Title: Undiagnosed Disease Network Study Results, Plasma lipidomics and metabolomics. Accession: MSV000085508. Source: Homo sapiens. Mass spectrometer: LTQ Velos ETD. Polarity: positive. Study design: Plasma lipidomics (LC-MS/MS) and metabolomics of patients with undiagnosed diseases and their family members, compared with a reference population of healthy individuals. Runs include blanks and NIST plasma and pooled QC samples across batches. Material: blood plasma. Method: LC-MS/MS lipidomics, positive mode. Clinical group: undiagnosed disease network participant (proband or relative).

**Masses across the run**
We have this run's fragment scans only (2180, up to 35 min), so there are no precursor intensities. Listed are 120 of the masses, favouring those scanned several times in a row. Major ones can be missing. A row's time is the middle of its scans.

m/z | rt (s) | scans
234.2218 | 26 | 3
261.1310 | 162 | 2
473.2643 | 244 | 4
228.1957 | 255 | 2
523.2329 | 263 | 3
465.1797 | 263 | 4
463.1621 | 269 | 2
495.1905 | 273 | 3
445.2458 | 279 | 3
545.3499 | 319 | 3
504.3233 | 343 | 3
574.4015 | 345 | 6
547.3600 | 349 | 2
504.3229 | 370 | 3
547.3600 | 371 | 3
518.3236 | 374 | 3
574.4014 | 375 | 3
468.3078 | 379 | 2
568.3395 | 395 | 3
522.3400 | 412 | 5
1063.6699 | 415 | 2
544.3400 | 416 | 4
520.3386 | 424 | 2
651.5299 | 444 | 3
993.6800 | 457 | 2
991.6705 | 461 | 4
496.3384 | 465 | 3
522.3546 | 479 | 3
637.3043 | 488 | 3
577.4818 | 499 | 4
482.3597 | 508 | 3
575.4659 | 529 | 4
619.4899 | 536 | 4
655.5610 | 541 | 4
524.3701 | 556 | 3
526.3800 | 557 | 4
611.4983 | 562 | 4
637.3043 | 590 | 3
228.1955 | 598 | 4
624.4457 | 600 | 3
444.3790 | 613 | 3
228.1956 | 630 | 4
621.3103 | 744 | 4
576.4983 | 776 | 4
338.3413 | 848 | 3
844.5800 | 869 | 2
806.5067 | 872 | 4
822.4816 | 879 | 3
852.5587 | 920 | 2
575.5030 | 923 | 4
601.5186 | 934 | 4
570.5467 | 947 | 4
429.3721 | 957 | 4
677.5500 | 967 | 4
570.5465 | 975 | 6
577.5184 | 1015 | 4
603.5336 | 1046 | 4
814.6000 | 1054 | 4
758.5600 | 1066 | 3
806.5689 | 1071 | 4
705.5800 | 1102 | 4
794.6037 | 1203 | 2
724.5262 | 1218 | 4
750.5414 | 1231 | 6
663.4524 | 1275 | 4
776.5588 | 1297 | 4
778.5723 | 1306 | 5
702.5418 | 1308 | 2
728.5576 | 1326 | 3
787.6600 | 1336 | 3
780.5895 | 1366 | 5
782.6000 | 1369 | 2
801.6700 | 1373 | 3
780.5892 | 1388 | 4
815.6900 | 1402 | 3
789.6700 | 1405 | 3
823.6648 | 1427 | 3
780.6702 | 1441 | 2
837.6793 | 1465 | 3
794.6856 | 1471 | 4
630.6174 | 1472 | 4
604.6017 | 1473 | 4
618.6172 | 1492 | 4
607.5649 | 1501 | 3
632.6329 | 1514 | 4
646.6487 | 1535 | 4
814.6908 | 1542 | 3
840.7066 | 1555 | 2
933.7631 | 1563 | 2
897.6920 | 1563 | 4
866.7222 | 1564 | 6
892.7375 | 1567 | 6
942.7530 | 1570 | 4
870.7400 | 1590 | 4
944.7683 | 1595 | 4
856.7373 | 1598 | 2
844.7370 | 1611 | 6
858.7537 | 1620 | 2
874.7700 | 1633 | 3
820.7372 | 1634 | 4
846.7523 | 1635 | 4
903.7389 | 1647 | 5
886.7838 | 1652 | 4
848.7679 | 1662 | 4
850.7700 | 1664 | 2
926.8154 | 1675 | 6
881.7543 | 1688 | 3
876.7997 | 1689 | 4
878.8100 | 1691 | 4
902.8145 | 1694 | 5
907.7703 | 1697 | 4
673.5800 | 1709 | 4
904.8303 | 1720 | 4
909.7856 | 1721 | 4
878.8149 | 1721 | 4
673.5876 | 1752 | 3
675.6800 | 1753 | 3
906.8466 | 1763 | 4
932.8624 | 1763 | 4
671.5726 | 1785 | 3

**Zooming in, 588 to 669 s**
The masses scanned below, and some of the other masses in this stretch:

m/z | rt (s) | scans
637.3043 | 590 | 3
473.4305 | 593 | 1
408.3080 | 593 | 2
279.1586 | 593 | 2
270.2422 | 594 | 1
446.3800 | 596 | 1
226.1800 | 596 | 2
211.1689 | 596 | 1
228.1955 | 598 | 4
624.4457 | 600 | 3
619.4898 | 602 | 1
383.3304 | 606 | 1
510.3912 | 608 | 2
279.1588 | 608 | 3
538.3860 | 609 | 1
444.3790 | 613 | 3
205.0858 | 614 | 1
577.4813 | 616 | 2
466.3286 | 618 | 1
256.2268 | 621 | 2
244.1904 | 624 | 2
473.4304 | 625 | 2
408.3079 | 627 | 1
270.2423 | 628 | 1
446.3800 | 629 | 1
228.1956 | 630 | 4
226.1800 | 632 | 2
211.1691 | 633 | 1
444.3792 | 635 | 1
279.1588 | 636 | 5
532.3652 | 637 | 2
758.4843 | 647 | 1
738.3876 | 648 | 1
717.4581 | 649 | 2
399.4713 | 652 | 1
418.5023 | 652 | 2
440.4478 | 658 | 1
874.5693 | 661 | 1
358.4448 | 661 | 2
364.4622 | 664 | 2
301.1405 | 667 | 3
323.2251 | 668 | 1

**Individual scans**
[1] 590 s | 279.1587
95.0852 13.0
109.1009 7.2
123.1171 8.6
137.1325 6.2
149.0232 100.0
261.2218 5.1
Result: Likely formula C16H22O4 ([M+H]+, ion C16H23O4+). Class: Benzene and substituted derivatives.
Peak assignments:
  95.0852: C7H11+
  109.1009: C8H13+
  123.1171: C9H15+
  137.1325: C10H17+
  149.0232: C8H5O3+

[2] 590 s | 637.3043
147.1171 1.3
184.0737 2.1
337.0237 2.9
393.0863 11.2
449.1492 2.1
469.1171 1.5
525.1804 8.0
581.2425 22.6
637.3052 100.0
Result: Losses from the precursor: C4H8 to 581.2425. Small ions: 147.1171 C11H15+.

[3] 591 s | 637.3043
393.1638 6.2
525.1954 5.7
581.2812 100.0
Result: Ranked ion formulas (unconfirmed): C28H46N4NaO11+, score 0.09.

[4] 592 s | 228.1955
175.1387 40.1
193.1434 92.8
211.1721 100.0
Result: Tentative composition C13H26NO2+. Some main peaks are unassigned, so the spectrum may be mixed.

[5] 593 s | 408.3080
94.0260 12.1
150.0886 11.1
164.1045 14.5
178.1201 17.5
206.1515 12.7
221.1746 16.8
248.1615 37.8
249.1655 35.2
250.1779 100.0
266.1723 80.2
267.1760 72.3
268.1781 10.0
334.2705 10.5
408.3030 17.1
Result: Tentative composition C22H43NNaO4+. This ion alone may not settle the call.
Peak assignments:
  94.0260: C3H5NNaO+
  150.0886: C7H13NNaO+
  164.1045: C8H15NNaO+
  178.1201: C9H17NNaO+
  206.1515: C11H21NNaO+
  221.1746: C11H25O4+
  248.1615: C13H23NNaO2+
  250.1779: C13H25NNaO2+
  266.1723: C13H25NNaO3+
  334.2705: C19H37NNaO2+ (loss of C3H6O2)

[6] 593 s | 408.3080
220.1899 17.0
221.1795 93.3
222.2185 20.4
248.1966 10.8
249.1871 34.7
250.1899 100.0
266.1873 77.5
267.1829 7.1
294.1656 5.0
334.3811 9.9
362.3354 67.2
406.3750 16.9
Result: Tentative composition C22H43NNaO4+. This ion alone may not settle the call.

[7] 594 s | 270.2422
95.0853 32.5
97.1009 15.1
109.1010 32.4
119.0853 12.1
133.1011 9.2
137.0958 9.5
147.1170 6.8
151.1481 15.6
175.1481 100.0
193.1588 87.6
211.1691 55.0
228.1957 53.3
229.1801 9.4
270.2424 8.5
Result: Ion formula C16H32NO2+; adduct and structure open.
Peak assignments:
  95.0853: C7H11+
  97.1009: C7H13+
  109.1010: C8H13+
  119.0853: C9H11+
  133.1011: C10H13+
  137.0958: C9H13O+
  147.1170: C11H15+
  151.1481: C11H19+
  175.1481: C13H19+
  193.1588: C13H21O+
  211.1691: C13H23O2+ (loss of C3H9N)
  228.1957: C13H26NO2+ (loss of C3H6)
  270.2424: precursor

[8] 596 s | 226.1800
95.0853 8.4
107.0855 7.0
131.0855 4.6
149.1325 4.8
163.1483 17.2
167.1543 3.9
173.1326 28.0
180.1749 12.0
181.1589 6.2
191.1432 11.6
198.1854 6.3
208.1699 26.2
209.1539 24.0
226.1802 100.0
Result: Ion formula C13H24NO2+; adduct and structure open.
Peak assignments:
  95.0853: C7H11+
  107.0855: C8H11+
  131.0855: C10H11+
  149.1325: C11H17+ (loss of C2H7NO2)
  163.1483: C12H19+ (loss of CH5NO2)
  173.1326: C13H17+ (loss of 2 H2O + NH3)
  180.1749: C12H22N+ (loss of CH2O2)
  181.1589: C12H21O+ (loss of CH3NO)
  191.1432: C13H19O+ (loss of H2O + NH3)
  198.1854: C12H24NO+ (loss of CO)
  208.1699: C13H22NO+ (loss of H2O)
  209.1539: C13H21O2+ (loss of NH3)
  226.1802: precursor

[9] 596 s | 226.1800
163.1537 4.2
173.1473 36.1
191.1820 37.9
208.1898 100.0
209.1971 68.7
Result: Ion formula C13H24NO2+; adduct and structure open. A better scan would help confirm this. Some main peaks are unassigned, so the spectrum may be mixed.

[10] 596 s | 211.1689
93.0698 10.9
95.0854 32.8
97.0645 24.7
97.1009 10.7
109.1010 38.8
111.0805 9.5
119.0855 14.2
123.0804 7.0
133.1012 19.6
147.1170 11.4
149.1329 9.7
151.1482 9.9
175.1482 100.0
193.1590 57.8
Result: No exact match. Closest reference: 3-hydroxylauric acid, CCCCCCCCCC(O)CC(=O)O ([M+H-H2O]+ 199.1693), shifted by +12.0000 (+C). That gives C13H23O2+. The scaffold is a hypothesis.
Peak assignments:
  93.0698: C7H9+
  95.0854: C7H11+
  97.0645: C6H9O+
  97.1009: C7H13+
  109.1010: C8H13+
  111.0805: C7H11O+
  123.0804: C8H11O+ (loss of C5H12O)
  133.1012: C10H13+
  147.1170: C11H15+
  149.1329: C11H17+ (loss of C2H6O2)
  151.1482: C11H19+ (loss of C2H4O2)
  175.1482: C13H19+ (loss of 2 H2O)
  193.1590: C13H21O+ (loss of H2O)

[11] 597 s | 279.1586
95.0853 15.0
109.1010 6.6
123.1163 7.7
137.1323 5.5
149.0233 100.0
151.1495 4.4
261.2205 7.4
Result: Likely formula C16H22O4 ([M+H]+, ion C16H23O4+).
Peak assignments:
  95.0853: C7H11+
  109.1010: C8H13+
  123.1163: C9H15+
  137.1323: C10H17+
  149.0233: C8H5O3+

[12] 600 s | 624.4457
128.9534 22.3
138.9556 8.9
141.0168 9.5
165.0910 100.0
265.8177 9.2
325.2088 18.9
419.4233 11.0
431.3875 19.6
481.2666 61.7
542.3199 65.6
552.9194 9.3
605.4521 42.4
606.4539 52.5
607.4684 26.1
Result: Ion formula C35H62NO8+; adduct and structure open. A better scan would help confirm this.

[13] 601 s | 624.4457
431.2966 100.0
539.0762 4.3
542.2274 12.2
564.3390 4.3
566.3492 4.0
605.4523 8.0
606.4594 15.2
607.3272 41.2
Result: Ion formula C35H62NO8+; adduct and structure open. A better scan would help confirm this.

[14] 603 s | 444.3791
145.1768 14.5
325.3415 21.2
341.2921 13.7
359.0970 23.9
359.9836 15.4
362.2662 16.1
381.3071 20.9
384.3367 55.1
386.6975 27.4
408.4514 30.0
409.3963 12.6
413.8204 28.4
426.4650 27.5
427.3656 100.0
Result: Reads as siloxane background ion. A better scan would help confirm this.

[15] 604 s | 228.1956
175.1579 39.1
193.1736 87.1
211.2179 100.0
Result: Ion formula C13H26NO2+; adduct and structure open. A better scan would help confirm this. Some main peaks are unassigned, so the spectrum may be mixed.

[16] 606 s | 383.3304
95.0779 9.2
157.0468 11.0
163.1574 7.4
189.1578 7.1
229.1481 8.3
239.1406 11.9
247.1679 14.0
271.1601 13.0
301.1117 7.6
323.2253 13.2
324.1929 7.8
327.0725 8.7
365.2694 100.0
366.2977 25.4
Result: Unassigned.

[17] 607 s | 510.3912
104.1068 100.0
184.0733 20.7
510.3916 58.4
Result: Probably LPC O-18:0, C26H56NO6P, as [M+H]+.
Peak assignments:
  104.1068: C5H14NO+
  184.0733: C5H15NO4P+
  510.3916: precursor

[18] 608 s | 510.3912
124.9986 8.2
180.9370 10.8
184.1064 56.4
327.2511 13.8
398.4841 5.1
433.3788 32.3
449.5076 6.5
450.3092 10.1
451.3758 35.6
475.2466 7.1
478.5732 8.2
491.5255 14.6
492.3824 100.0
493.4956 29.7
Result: Tentative composition C26H57NO6P+.

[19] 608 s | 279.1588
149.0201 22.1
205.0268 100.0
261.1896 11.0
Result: Ion formula C16H23O4+; adduct and structure open. A better scan would help confirm this. Some main peaks are unassigned, so the spectrum may be mixed.

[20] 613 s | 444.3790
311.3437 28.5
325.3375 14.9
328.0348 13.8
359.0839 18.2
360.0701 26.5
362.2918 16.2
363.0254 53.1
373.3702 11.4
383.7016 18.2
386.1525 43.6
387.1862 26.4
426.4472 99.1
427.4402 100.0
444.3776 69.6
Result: Reads as siloxane background ion. A better scan would help confirm this.

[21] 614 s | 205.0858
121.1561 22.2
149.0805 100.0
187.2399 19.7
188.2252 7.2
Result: Tentative composition C12H13O3+. A better scan would help confirm this. Some main peaks are unassigned, so the spectrum may be mixed.

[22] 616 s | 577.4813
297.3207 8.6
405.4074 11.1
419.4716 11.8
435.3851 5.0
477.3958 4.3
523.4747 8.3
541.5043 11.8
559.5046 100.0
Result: Tentative composition C36H65O5+. A better scan would help confirm this. Some main peaks are unassigned, so the spectrum may be mixed.

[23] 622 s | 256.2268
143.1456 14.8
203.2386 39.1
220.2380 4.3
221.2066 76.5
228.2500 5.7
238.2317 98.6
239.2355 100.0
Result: Tentative composition C15H30NO2+. Some main peaks are unassigned, so the spectrum may be mixed.

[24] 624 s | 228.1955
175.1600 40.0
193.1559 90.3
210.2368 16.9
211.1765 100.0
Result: Tentative composition C13H26NO2+. Some main peaks are unassigned, so the spectrum may be mixed.

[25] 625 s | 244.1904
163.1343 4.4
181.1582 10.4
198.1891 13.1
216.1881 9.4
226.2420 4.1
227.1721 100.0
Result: Ion formula C13H26NO3+; adduct and structure open. A better scan would help confirm this. Some main peaks are unassigned, so the spectrum may be mixed.

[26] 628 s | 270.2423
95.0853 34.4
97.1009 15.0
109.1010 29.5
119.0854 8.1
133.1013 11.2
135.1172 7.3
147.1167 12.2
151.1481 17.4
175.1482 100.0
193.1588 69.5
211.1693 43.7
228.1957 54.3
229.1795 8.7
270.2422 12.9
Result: Ion formula C16H32NO2+; adduct and structure open.
Peak assignments:
  95.0853: C7H11+
  97.1009: C7H13+
  109.1010: C8H13+
  119.0854: C9H11+
  133.1013: C10H13+
  135.1172: C10H15+
  147.1167: C11H15+
  151.1481: C11H19+
  175.1482: C13H19+
  193.1588: C13H21O+
  211.1693: C13H23O2+ (loss of C3H9N)
  228.1957: C13H26NO2+ (loss of C3H6)
  270.2422: precursor

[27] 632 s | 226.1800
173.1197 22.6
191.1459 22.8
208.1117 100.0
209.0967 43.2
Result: Ion formula C13H24NO2+; adduct and structure open. A better scan would help confirm this. Some main peaks are unassigned, so the spectrum may be mixed.

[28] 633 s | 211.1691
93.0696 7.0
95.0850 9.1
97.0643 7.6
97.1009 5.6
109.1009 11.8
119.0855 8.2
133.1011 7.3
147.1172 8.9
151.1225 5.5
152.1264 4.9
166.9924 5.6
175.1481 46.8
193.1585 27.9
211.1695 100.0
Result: Ion formula C13H23O2+; adduct and structure open.
Peak assignments:
  93.0696: C7H9+
  95.0850: C7H11+
  97.0643: C6H9O+
  97.1009: C7H13+
  109.1009: C8H13+
  133.1011: C10H13+
  147.1172: C11H15+
  175.1481: C13H19+ (loss of 2 H2O)
  193.1585: C13H21O+ (loss of H2O)
  211.1695: precursor

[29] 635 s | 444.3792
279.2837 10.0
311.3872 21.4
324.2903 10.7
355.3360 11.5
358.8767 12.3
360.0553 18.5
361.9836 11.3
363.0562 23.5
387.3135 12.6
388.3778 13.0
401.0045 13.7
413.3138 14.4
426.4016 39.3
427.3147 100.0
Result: Reads as siloxane background ion. A better scan would help confirm this.

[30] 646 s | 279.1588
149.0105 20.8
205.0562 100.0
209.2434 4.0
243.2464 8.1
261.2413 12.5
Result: Ion formula C16H23O4+; adduct and structure open. A better scan would help confirm this. Some main peaks are unassigned, so the spectrum may be mixed.

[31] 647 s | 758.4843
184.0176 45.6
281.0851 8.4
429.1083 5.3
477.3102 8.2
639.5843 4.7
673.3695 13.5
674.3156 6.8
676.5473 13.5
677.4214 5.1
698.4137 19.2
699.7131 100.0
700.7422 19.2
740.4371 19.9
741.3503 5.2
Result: Tentative composition C44H64N5O6+. This ion alone may not settle the call. Some main peaks are unassigned, so the spectrum may be mixed.

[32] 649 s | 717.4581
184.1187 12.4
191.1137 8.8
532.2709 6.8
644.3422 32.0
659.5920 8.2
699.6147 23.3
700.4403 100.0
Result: Tentative composition C42H61N4O6+. A better scan would help confirm this.

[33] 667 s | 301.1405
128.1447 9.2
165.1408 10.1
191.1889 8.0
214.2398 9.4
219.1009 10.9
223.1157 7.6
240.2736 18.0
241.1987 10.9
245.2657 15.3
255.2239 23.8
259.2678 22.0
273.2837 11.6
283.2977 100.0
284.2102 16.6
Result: Ion formula C16H22NaO4+; adduct and structure open. This ion alone may not settle the call. Some main peaks are unassigned, so the spectrum may be mixed.

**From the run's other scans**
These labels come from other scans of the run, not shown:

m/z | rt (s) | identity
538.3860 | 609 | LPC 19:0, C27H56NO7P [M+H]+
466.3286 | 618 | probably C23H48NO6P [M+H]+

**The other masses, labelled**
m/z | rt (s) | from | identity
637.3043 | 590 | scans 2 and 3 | not assigned
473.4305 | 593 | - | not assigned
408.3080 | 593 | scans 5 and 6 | tentatively C22H43NNaO4+
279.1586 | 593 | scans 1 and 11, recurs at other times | probably C16H22O4 [M+H]+ (perhaps background, or a peak's tail)
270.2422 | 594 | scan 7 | C16H32NO2+
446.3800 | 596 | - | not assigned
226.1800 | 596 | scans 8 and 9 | C13H24NO2+
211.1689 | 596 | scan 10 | C13H23O2+
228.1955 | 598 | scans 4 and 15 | tentatively C13H26NO2+ (the spectrum may be mixed)
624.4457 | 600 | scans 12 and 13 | probably C35H62NO8+
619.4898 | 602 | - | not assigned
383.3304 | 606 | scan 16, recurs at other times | not assigned (perhaps background, or a peak's tail)
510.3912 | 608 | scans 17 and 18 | likely LPC O-18:0, C26H56NO6P [M+H]+
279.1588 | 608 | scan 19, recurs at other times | probably C16H23O4+ (the spectrum may be mixed) (perhaps background, or a peak's tail)
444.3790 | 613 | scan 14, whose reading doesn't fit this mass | not assigned
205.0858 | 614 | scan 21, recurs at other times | tentatively C12H13O3+ (the spectrum may be mixed) (perhaps background, or a peak's tail)
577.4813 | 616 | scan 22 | tentatively C36H65O5+ (the spectrum may be mixed)
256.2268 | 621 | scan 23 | tentatively C15H30NO2+ (the spectrum may be mixed)
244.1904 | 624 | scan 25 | probably C13H26NO3+ (the spectrum may be mixed)
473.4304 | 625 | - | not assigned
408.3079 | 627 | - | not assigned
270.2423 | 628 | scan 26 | C16H32NO2+
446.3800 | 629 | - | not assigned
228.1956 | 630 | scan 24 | tentatively C13H26NO2+ (the spectrum may be mixed)
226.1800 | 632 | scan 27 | probably C13H24NO2+ (the spectrum may be mixed)
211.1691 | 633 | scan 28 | C13H23O2+
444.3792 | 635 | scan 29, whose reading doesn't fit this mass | not assigned
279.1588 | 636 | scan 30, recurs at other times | probably C16H23O4+ (the spectrum may be mixed) (perhaps background, or a peak's tail)
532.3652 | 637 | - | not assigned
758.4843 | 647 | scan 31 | tentatively C44H64N5O6+ (the spectrum may be mixed)
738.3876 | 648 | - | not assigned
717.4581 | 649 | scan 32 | tentatively C42H61N4O6+
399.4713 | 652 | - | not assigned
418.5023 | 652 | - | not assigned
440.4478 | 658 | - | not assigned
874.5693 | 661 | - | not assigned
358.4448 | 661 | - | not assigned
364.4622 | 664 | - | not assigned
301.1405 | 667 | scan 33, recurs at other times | probably C16H22NaO4+ (the spectrum may be mixed) (perhaps background, or a peak's tail)
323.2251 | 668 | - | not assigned